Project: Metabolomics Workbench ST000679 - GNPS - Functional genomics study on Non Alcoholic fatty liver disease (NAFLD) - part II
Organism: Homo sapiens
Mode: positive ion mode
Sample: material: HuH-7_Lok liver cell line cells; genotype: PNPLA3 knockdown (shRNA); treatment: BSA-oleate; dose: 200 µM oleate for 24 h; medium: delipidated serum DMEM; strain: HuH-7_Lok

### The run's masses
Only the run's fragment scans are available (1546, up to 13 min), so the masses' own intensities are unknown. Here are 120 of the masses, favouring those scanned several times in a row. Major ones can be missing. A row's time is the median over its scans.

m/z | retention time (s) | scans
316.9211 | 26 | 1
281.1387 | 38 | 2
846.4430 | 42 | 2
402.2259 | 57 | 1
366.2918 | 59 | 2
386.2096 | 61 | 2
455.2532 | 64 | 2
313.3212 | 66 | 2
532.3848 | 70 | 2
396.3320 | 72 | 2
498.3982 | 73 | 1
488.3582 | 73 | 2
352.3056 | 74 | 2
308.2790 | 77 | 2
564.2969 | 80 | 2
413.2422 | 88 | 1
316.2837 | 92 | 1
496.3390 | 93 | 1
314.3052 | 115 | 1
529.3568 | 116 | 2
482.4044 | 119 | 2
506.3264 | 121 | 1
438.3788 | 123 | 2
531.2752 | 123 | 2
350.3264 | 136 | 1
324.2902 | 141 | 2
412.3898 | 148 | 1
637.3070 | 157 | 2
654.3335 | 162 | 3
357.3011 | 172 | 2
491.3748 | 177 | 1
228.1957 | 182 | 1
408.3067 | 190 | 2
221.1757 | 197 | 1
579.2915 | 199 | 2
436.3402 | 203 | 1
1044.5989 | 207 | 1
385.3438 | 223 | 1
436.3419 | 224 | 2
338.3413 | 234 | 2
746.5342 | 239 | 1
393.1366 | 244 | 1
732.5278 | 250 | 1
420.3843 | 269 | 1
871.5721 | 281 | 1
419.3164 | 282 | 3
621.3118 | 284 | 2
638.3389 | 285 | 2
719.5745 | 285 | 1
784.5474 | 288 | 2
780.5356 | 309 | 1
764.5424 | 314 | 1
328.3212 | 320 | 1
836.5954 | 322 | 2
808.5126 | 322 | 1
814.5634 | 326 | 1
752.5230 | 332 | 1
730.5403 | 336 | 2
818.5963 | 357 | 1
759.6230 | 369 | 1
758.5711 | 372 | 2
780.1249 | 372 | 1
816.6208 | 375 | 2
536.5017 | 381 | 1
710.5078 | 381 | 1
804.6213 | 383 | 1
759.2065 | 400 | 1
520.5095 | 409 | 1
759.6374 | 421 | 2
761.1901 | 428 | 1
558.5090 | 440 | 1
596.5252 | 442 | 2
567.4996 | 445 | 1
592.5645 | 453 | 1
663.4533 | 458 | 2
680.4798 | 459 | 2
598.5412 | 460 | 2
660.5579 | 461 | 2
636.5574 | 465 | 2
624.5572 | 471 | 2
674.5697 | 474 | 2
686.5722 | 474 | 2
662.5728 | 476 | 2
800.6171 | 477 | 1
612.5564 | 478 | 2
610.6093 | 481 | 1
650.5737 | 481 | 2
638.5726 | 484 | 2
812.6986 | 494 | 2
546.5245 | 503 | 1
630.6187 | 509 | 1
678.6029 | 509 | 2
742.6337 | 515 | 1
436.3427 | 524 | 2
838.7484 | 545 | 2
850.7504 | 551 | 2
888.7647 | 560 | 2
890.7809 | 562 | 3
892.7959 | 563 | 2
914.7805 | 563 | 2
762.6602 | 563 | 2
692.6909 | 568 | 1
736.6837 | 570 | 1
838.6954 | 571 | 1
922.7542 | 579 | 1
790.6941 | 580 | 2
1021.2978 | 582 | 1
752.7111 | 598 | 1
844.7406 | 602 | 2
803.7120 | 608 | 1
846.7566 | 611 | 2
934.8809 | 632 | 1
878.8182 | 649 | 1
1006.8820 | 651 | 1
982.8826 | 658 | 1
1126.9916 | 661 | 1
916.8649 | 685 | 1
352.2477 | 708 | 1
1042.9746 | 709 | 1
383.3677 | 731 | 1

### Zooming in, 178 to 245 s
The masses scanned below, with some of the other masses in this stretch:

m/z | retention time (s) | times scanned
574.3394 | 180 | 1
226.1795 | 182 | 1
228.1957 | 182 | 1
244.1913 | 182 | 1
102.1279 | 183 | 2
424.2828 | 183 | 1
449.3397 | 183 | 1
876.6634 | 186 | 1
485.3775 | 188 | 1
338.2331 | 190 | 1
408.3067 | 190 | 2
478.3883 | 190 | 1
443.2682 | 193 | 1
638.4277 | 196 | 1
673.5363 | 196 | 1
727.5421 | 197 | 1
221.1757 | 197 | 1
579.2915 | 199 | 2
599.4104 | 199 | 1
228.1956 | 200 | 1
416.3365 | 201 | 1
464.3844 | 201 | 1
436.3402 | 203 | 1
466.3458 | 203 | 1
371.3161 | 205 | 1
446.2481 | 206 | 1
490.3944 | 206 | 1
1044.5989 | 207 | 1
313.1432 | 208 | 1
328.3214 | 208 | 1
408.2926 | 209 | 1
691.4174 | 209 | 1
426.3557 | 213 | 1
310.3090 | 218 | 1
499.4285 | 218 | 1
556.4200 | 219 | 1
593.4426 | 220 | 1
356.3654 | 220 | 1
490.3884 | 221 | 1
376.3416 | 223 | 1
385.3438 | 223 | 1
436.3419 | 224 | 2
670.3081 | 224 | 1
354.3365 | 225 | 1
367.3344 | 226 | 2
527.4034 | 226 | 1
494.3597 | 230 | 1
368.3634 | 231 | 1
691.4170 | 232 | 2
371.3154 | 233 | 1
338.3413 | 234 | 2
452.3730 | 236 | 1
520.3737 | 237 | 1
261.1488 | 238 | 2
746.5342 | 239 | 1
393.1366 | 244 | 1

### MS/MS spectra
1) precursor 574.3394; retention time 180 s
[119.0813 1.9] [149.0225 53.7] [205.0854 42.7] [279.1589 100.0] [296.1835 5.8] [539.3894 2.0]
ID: Candidate ion formulas, none certain: C32H48NO8+ 0.27.

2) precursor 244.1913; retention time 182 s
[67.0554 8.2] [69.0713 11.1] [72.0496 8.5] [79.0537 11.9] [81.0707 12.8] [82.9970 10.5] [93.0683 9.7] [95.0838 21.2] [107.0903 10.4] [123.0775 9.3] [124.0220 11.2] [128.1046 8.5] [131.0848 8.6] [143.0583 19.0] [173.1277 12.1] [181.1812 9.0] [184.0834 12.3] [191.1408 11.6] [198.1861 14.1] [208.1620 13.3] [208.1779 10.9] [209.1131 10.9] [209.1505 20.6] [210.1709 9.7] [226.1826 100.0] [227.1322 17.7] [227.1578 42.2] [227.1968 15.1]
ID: Neutral losses: CH2O2 to 198.1861. Fragments with one fitting formula: 81.0707 C6H9+.

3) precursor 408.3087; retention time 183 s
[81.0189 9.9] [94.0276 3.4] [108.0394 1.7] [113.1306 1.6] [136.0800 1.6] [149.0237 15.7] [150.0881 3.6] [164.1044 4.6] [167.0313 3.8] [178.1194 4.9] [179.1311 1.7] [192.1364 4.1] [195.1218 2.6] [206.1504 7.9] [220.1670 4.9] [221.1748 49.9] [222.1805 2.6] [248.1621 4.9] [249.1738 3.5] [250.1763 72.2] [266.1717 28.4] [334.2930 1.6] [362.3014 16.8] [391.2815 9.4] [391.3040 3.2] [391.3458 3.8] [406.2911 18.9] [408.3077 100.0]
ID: Tentative composition C24H42NO4+. This scan alone may not settle the call.

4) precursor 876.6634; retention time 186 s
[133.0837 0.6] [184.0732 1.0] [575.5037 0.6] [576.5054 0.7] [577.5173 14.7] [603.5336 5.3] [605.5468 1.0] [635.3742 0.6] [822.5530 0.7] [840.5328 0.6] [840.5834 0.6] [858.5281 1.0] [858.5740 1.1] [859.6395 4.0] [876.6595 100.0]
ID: Tentative composition C44H94NO15+. This spectrum alone may not be enough to confirm it.

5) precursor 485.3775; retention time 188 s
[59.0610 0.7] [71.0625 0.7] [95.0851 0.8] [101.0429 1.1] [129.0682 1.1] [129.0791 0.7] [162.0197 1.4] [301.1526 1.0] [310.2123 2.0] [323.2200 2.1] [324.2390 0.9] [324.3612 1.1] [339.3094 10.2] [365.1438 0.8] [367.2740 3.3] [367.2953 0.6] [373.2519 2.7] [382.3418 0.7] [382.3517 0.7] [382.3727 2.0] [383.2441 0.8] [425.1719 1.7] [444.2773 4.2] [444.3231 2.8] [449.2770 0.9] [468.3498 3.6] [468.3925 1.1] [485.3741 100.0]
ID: Neutral losses: NH3 to 468.3498. Fragments with one fitting formula: 95.0851 C7H11+, 59.0610 C2H7N2+.

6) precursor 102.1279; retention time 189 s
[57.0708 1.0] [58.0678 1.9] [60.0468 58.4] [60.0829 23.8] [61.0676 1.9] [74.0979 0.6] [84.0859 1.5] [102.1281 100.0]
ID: Tentative composition C6H16N+.

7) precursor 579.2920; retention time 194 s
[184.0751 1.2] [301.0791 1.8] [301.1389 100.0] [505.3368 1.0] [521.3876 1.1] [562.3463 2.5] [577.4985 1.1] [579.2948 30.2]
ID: Tentative composition C32H44NaO8+. This scan alone may not settle the call. (p = 0.77).
Peak assignments:
  301.1389: C16H22NaO4+
  579.2948: precursor

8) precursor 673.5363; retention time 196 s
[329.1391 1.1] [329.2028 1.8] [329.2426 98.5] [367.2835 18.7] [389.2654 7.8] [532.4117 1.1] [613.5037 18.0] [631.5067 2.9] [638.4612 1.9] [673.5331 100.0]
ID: Candidate ion formulas, none certain: C37H73N2O8+ 0.24.

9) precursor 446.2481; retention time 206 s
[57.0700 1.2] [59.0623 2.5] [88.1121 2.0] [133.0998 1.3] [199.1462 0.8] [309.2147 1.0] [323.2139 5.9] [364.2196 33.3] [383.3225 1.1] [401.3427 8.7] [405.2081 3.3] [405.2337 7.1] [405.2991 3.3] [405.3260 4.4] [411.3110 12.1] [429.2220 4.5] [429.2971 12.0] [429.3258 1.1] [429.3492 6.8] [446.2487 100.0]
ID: Neutral losses: NH3 to 429.2220. Fragments with one fitting formula: 88.1121 C5H14N+.

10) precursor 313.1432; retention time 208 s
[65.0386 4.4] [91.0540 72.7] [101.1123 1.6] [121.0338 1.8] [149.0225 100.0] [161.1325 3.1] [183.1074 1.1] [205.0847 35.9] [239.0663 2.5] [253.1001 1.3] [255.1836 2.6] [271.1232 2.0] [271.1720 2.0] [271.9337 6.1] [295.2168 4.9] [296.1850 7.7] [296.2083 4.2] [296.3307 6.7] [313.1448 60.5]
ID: Likely Benzyl butyl phthalate, CCCCOC(=O)c1ccccc1C(=O)OCc1ccccc1 or a close isomer (C19H20O4, [M+H]+). (p = 0.80). Likely class: Benzene and substituted derivatives.
Candidates for C19H20O4 [M+H]+, with the chance of each:
  Benzyl butyl phthalate, CCCCOC(=O)c1ccccc1C(=O)OCc1ccccc1, p=0.44
  something else, p=0.56
Peak assignments:
  65.0386: C5H5+
  91.0540: C7H7+
  149.0225: C8H5O3+ loss of C11H16O
  205.0847: C12H13O3+ loss of C7H8O
  313.1448: precursor

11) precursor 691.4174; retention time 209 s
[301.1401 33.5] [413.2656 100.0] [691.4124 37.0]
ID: Ion formula C40H60NaO8+; adduct and structure open. This scan alone may not settle the call. (p = 0.91).
Peak assignments:
  301.1401: C16H22NaO4+
  691.4124: precursor

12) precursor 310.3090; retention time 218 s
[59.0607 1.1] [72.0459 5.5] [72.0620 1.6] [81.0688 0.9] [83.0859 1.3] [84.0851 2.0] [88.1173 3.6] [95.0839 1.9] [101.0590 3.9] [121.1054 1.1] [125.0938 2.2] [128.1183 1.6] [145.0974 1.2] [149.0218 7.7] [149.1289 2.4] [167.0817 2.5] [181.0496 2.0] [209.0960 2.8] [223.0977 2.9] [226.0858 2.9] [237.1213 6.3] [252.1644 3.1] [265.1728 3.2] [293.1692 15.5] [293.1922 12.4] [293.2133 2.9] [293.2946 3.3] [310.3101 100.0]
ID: Tentative composition C20H40NO+. This scan alone may not settle the call.

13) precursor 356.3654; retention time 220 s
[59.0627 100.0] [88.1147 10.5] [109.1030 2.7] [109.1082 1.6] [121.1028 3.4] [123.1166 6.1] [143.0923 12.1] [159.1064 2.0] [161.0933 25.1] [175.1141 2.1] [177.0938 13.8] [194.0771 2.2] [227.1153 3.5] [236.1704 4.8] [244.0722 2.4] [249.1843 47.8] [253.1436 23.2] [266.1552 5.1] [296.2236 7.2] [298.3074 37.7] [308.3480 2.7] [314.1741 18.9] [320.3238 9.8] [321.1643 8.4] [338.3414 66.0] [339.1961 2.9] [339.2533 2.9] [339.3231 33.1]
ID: Fragments with one fitting formula: 143.0923 C5H11N4O+, 123.1166 C9H15+.

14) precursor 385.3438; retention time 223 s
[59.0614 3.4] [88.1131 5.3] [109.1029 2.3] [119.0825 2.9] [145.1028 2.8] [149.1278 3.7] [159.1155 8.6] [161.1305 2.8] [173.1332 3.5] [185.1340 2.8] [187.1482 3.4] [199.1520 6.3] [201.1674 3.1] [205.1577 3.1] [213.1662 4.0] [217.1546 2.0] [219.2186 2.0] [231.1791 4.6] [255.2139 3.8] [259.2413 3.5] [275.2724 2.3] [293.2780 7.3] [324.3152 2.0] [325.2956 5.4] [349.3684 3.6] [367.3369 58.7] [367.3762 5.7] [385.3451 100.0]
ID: Fragments with one fitting formula: 173.1332 C13H17+, 149.1278 C6H17N2O2+.

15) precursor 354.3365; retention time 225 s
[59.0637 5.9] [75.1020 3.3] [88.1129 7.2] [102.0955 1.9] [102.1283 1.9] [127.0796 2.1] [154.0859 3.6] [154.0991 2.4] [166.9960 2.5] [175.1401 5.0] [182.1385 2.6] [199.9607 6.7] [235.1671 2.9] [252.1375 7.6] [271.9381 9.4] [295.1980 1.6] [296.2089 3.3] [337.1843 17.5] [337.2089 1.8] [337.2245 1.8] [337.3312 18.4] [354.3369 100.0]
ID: Tentative composition C22H44NO2+.

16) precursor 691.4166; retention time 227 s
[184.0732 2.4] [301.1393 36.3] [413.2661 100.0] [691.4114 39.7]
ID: Tentative composition C40H60NaO8+. This scan alone may not settle the call. (p = 0.82).
Peak assignments:
  301.1393: C16H22NaO4+
  691.4114: precursor

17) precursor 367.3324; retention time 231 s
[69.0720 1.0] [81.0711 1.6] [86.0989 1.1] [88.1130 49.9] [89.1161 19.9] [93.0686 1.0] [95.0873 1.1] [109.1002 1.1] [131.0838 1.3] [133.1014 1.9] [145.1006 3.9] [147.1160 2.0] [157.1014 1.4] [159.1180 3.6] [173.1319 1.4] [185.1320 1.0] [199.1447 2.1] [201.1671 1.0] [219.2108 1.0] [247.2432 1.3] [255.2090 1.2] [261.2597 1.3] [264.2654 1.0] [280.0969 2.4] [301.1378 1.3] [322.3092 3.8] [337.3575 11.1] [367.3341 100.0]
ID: Tentative composition C22H43N2O2+. This spectrum alone may not be enough to confirm it. (p = 0.53).
Peak assignments:
  88.1130: C5H14N+
  145.1006: C11H13+
  147.1160: C11H15+
  199.1447: C10H19N2O2+ loss of C12H24
  322.3092: C21H40NO+ loss of CH3NO
  367.3341: precursor

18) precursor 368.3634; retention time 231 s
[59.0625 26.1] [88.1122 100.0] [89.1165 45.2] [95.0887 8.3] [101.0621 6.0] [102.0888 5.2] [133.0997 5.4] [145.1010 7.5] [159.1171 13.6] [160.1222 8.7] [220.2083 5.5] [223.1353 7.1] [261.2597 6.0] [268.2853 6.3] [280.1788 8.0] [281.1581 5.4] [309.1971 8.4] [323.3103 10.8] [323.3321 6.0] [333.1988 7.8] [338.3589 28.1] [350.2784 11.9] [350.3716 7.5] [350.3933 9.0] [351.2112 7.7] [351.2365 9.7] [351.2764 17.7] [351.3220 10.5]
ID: Fragments with one fitting formula: 159.1171 C12H15+, 145.1010 C11H13+, 88.1122 C5H14N+.

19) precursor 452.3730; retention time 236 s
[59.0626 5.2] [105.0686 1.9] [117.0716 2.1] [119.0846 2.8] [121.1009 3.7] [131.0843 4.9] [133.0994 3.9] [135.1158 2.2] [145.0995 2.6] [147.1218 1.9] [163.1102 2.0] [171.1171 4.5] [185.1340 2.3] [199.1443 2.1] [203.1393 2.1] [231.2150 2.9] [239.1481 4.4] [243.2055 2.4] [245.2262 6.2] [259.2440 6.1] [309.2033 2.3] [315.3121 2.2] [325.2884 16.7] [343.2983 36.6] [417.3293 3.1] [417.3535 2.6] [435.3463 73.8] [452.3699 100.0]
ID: Tentatively the lipid MG 24:4 (C27H46O4, [M+NH4]+). (p = 0.63).
Peak assignments:
  121.1009: C9H13+
  171.1171: C13H15+
  245.2262: C18H29+
  325.2884: C24H37+
  343.2983: C24H39O+
  435.3463: C27H47O4+ loss of NH3
  452.3699: precursor

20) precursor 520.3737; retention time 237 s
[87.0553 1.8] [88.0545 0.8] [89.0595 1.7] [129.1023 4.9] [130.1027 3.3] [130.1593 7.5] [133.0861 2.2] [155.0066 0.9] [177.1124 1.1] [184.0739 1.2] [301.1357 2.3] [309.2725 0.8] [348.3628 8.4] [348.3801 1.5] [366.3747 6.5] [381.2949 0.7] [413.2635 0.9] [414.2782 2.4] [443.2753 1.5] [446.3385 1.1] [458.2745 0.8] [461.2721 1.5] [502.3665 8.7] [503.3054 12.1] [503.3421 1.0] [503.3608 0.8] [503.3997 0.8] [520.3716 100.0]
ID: Fragments with one fitting formula: 133.0861 C6H13O3+, 130.1593 C8H20N+, 89.0595 C4H9O2+, 87.0553 C3H7N2O+. Possible markers: 133.0861 (polyethylene glycol unit).

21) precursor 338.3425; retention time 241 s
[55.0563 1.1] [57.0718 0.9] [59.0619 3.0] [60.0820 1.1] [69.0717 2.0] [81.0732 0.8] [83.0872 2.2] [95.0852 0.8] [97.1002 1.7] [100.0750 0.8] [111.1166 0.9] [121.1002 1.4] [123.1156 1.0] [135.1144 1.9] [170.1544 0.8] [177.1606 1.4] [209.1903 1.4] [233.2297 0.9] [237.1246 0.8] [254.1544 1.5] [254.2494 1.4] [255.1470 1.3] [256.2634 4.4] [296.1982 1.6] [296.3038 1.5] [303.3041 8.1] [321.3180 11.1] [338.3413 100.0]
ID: Ion formula C22H44NO+; adduct and structure open. This scan alone may not settle the call.

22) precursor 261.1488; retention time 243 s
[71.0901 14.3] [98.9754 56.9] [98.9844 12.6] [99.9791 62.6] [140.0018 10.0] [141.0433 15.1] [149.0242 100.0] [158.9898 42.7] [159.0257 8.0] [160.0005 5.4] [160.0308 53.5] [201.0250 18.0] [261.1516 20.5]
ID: Tentative composition C16H21O3+.

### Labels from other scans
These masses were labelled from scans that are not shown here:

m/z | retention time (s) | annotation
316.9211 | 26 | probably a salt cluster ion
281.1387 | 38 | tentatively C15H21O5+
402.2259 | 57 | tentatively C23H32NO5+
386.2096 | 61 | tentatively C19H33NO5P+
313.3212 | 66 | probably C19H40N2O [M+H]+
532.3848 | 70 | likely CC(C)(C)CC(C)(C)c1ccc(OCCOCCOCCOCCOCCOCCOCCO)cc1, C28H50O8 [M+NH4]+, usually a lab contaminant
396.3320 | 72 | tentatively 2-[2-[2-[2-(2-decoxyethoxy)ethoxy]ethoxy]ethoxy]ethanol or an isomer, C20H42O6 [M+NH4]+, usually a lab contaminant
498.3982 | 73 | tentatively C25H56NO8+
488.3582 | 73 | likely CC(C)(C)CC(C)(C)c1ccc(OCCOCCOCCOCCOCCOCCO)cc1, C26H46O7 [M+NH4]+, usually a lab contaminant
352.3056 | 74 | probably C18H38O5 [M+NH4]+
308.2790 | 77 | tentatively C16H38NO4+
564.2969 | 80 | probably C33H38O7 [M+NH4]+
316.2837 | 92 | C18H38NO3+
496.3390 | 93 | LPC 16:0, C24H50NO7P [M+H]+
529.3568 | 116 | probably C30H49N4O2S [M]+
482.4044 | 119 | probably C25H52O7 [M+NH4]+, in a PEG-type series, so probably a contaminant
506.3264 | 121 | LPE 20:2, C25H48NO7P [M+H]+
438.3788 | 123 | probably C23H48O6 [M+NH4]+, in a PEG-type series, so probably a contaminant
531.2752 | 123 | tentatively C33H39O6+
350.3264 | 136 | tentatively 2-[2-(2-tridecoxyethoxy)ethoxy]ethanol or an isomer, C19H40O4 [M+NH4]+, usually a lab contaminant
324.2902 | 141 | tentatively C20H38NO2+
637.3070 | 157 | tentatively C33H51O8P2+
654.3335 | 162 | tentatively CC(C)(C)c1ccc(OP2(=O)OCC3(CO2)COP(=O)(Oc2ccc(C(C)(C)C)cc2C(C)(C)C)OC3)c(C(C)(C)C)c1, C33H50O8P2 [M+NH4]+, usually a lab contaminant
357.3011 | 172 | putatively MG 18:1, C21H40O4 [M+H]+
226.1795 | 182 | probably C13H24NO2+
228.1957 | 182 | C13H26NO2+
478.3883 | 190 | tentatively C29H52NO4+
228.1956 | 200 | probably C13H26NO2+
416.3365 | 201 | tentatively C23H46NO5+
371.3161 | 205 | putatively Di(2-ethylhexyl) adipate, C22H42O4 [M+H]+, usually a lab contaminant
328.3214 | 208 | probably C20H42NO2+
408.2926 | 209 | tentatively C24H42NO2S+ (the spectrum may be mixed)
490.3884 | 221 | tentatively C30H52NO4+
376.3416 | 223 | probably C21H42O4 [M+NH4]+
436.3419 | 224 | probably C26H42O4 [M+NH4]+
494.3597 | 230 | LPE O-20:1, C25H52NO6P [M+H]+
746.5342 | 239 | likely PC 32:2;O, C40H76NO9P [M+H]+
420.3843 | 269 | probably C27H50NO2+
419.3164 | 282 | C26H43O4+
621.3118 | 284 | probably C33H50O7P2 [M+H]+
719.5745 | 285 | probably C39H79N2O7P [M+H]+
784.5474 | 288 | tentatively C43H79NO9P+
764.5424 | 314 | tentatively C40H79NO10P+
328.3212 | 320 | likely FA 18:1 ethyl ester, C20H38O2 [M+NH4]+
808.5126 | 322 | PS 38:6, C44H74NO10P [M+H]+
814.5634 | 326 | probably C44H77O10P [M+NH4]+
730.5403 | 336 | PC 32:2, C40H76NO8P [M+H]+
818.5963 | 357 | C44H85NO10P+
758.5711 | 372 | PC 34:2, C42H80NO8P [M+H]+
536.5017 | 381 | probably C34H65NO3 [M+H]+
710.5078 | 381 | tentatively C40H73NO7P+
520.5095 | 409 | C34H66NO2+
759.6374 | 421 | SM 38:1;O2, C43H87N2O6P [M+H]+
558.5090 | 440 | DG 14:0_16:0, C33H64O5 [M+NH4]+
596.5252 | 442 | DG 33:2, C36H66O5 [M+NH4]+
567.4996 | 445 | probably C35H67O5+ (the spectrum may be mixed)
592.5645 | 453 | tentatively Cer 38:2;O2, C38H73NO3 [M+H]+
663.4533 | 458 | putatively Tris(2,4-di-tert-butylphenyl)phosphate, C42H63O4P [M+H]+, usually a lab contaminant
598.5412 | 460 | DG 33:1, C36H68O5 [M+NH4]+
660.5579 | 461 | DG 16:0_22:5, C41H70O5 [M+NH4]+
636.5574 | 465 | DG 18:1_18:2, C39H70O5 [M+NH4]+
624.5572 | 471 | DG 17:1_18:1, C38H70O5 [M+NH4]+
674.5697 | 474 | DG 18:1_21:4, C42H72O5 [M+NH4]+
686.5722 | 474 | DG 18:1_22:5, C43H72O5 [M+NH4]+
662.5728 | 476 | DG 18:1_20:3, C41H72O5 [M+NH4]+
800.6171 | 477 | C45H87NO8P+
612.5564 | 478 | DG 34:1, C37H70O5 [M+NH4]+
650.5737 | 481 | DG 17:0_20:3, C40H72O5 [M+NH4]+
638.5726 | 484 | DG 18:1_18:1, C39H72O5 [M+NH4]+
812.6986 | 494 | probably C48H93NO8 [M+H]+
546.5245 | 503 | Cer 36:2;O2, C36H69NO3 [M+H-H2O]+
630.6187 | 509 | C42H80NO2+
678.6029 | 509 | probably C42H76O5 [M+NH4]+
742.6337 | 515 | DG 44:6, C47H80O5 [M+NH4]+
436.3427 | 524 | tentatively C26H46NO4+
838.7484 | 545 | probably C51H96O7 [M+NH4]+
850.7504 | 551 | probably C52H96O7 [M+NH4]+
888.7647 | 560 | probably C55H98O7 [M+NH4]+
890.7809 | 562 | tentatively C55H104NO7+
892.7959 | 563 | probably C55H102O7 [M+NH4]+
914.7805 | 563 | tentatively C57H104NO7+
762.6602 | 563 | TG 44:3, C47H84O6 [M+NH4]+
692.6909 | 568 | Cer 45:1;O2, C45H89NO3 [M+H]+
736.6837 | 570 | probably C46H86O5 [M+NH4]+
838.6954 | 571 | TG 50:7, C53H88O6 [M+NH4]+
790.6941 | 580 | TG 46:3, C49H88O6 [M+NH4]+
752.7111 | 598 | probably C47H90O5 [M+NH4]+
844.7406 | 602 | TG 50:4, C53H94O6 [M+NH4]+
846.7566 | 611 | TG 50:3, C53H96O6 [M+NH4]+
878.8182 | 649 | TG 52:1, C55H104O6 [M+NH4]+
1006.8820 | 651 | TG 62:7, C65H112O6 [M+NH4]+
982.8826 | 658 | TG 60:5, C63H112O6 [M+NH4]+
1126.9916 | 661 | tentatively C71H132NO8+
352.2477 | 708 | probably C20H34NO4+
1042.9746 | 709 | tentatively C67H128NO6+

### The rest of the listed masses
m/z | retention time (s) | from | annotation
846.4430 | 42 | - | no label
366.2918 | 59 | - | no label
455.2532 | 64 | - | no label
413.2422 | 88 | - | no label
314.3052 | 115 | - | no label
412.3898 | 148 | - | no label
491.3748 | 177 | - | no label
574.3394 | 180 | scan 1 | no label
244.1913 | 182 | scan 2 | no label
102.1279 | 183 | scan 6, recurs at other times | tentatively C6H16N+ (perhaps background, or a peak's tail)
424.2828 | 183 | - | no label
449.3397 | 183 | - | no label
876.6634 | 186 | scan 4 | tentatively C44H94NO15+
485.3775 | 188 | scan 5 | no label
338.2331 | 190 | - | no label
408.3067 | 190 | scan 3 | tentatively C24H42NO4+
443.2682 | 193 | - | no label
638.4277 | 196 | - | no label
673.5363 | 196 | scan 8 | no label
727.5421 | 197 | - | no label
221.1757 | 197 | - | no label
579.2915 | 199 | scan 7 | tentatively C32H44NaO8+
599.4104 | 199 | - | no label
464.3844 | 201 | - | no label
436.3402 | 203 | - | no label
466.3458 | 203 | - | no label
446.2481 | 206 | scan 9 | no label
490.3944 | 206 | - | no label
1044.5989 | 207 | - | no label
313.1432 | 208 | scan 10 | likely Benzyl butyl phthalate or an isomer, C19H20O4 [M+H]+, usually a lab contaminant
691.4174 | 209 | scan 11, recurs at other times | probably C40H60NaO8+ (perhaps background, or a peak's tail)
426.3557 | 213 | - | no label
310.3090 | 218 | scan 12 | tentatively C20H40NO+
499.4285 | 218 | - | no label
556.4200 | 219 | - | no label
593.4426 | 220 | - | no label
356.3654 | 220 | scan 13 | no label
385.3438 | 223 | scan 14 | no label
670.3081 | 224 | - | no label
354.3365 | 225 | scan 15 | tentatively C22H44NO2+
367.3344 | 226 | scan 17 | tentatively C22H43N2O2+
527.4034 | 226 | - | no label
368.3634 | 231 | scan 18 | no label
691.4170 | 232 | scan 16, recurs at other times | tentatively C40H60NaO8+ (perhaps background, or a peak's tail)
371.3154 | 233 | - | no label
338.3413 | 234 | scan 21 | probably C22H44NO+
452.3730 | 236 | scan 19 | tentatively MG 24:4, C27H46O4 [M+NH4]+
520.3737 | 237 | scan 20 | no label
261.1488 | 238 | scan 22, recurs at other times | tentatively C16H21O3+ (perhaps background, or a peak's tail)
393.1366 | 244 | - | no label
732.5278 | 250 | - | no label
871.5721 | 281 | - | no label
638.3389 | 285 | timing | probably [M+NH4]+ of the molecule that gives 621.3118 (C33H50O7P2)
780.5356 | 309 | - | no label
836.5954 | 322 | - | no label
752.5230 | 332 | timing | probably [M+Na]+ of the molecule that gives 730.5403 (PC 32:2)
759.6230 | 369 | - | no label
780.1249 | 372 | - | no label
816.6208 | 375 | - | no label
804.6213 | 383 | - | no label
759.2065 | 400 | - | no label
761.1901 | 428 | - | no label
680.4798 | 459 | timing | probably [M+NH4]+ of the molecule that gives 663.4533 (putatively Tris(2,4-di-tert-butylphenyl)phosphate), usually a lab contaminant
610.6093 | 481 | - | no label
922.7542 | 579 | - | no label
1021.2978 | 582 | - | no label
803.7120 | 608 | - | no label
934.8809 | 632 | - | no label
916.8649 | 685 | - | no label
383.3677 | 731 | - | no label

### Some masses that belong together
- At 284 s, 2 masses probably come from one molecule, C33H50O7P2: 621.3118 [M+H]+ and 638.3389 [M+NH4]+.
- At 336 s, 2 masses probably come from one molecule, PC 32:2 (C40H76NO8P): 730.5403 [M+H]+ and 752.5230 [M+Na]+.
- At 458 s, 2 masses probably come from one molecule, putatively Tris(2,4-di-tert-butylphenyl)phosphate (C42H63O4P), usually a lab contaminant: 663.4533 [M+H]+ and 680.4798 [M+NH4]+.